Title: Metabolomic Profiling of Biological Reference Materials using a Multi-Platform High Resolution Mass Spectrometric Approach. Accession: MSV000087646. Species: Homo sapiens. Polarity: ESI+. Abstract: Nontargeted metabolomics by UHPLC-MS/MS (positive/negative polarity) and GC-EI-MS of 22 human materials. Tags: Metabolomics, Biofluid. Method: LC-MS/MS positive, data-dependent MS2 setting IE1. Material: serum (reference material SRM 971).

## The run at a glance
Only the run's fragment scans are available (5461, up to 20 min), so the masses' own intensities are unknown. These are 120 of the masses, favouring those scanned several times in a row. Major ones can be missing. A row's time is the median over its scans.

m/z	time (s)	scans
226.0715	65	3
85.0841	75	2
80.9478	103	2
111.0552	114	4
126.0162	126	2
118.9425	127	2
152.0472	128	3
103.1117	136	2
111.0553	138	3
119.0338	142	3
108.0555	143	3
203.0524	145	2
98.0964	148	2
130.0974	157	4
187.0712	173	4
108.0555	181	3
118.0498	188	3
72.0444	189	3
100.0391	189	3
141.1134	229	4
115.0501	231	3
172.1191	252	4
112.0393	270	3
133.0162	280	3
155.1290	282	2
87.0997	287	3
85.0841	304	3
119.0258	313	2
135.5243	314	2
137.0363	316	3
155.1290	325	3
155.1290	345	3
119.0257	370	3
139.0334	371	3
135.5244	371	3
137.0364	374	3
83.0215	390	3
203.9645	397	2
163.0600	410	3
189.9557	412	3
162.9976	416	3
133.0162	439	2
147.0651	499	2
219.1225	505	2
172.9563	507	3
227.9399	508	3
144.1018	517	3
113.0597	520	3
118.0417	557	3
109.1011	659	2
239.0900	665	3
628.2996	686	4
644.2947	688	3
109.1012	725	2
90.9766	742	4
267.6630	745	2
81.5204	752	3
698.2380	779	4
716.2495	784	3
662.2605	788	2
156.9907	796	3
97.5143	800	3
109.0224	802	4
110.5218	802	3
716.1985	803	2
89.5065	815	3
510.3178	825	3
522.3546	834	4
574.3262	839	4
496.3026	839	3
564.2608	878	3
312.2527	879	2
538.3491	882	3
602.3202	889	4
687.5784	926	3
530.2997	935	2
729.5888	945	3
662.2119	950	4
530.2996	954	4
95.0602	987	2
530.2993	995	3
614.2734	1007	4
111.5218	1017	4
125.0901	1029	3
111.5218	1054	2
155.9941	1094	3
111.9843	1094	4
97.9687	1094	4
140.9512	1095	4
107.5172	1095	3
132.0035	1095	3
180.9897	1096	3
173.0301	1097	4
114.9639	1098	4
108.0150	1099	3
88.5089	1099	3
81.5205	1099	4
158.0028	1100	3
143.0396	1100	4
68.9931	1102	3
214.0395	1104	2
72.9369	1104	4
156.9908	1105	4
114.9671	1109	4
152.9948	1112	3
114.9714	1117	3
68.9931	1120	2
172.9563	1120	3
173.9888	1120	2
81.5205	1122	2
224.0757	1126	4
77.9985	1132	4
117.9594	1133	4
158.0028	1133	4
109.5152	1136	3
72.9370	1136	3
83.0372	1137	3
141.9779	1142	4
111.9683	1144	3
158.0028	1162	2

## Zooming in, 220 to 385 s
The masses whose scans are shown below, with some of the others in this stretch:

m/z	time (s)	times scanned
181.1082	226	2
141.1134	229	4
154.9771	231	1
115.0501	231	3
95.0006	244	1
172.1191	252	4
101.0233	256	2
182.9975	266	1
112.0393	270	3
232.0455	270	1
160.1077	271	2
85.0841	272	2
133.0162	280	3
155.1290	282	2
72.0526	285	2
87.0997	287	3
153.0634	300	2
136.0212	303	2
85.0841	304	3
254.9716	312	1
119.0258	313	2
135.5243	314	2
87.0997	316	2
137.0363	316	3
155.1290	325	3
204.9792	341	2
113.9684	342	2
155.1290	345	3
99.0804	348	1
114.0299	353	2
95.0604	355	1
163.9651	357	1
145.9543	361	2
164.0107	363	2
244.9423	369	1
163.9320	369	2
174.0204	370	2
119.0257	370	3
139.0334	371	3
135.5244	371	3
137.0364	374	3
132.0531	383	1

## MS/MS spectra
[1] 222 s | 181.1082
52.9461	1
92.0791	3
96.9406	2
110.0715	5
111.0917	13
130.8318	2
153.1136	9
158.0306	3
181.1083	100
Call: The ion is C8H13N4O+.
Peaks:
181.1083 precursor
153.1136 C7H13N4+ loss of CO
111.0917 C6H11N2+ loss of C2H2N2O
110.0715 C5H8N3+ loss of C3H5NO

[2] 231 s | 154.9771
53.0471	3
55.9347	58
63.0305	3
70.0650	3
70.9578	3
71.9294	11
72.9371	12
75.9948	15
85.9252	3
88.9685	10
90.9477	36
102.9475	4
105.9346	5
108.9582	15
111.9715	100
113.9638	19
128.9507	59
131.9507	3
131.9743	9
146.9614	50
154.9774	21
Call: Probably not a sample metabolite as such: iron adduct ion, FeC3H5N3O+.

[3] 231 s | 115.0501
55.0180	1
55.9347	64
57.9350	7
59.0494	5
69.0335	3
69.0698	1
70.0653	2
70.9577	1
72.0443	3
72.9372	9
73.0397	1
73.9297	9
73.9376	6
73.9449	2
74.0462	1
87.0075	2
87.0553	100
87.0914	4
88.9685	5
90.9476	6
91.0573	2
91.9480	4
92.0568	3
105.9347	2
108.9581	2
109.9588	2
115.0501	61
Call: C4H7N2O2+; most likely C4H6N2O2 as [M+H]+. No structure assigned.
Chance of each structure for C4H6N2O2 [M+H]+:
2,5-Diketopiperazine, OC1=NCC(O)=NC1 (7%)
Dioxy-creatinine, CN1CC(O)=NC1=O (7%)
something else (86%)
Peaks:
115.0501 precursor
87.0553 C3H7N2O+ loss of CO
59.0494 C3H7O+ loss of CN2O

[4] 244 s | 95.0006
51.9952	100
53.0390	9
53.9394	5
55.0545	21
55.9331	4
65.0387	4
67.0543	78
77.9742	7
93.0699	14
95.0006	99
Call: Tentatively chlorourea, NC(=O)NCl (CH3ClN2O, [M+H]+).

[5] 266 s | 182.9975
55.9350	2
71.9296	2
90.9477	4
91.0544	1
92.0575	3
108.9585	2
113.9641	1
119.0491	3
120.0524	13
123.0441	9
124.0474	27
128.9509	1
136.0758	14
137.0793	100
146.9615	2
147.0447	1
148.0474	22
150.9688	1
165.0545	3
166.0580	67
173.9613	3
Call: Not annotated.

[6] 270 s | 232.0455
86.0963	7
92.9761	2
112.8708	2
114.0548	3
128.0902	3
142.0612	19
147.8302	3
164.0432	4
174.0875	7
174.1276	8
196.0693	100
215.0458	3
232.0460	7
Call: Losses from the precursor: HCl to 196.0693.

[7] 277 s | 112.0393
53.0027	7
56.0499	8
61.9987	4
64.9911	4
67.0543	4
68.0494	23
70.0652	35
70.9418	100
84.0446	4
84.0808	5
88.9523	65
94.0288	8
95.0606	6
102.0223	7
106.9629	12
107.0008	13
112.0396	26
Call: C5H6NO2+; most likely C5H5NO2 as [M+H]+. No structure assigned. Much of the strong signal is not assigned to this ion.

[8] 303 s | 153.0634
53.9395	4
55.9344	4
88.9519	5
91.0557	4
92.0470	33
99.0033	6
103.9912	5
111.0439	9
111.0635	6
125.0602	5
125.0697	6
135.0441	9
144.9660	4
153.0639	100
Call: Losses from the precursor: CO to 125.0697.

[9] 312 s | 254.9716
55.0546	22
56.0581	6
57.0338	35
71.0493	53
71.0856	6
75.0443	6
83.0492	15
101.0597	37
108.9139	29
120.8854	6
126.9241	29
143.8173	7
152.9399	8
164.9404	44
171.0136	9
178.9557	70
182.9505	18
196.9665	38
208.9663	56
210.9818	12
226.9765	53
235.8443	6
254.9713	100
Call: Probably not a sample metabolite as such: iron adduct ion, FeC6H12O5Cl+.

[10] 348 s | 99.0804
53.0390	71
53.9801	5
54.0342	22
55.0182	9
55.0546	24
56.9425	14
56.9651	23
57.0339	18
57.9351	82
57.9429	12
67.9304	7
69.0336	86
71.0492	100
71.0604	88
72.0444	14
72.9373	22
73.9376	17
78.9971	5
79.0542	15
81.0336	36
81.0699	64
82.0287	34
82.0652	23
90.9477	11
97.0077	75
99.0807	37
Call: C6H11O+; most likely C6H10O as [M+H]+. No structure assigned.

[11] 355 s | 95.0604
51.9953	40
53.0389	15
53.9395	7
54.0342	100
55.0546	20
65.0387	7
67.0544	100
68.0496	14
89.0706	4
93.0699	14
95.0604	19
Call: The ion is C5H7N2+.

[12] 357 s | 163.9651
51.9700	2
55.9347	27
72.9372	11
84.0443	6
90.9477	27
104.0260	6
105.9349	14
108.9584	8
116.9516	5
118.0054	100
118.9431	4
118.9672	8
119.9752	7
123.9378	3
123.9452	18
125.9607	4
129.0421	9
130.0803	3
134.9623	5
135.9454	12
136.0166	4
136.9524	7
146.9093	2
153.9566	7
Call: Reads as inorganic or metal-containing ion.

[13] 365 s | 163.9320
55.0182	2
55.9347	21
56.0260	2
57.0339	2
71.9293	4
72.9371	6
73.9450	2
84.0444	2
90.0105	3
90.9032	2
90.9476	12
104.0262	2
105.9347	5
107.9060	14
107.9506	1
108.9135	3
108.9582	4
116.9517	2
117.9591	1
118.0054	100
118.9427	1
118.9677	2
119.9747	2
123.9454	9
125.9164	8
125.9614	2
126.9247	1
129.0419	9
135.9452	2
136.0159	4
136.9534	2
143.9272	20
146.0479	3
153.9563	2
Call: Reads as inorganic or metal-containing ion.

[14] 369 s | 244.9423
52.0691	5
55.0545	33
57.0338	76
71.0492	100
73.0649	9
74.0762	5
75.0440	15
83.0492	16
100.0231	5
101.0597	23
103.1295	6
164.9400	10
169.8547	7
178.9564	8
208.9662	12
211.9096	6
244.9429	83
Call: Losses from the precursor: HCl to 208.9662.

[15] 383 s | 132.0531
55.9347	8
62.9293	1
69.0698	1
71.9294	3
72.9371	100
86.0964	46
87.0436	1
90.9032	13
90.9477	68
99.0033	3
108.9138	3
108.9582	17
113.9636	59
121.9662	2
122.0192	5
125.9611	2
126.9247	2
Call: Best ion formula, uncertain: C5H7N3Na+. Another ion of the same compound would help confirm this. Much of the strong signal is not assigned to this ion.

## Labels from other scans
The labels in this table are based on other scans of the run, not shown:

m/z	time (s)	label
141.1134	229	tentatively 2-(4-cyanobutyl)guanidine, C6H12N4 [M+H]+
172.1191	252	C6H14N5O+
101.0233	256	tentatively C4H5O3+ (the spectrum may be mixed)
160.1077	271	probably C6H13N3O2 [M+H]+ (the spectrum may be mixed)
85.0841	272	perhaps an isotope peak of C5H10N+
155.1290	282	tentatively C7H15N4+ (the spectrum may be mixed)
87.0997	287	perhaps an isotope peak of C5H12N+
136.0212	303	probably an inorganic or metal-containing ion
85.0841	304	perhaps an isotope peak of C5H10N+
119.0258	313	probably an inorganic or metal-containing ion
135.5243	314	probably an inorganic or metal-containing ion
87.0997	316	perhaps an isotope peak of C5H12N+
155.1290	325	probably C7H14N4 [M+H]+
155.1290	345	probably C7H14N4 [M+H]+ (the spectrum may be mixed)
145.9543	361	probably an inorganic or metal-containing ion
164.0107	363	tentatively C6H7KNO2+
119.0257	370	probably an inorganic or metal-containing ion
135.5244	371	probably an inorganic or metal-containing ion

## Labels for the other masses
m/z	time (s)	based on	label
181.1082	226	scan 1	C8H13N4O+
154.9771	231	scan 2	probably an iron adduct ion
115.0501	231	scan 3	probably C4H6N2O2 [M+H]+
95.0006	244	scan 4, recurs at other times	tentatively chlorourea, CH3ClN2O [M+H]+ (perhaps background, or a peak's tail)
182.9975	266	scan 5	not assigned
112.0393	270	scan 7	probably C5H5NO2 [M+H]+ (the spectrum may be mixed)
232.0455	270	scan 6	not assigned
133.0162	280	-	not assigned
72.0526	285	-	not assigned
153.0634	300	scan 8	not assigned
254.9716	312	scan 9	probably an iron adduct ion
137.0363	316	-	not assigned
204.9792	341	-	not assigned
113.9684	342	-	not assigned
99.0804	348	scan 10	probably C6H10O [M+H]+
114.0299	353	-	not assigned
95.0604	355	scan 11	probably C5H7N2+
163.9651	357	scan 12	probably an inorganic or metal-containing ion
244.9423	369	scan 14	not assigned
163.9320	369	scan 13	probably an inorganic or metal-containing ion
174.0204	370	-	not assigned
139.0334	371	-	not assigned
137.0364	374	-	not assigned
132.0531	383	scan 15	tentatively C5H7N3Na+ (the spectrum may be mixed)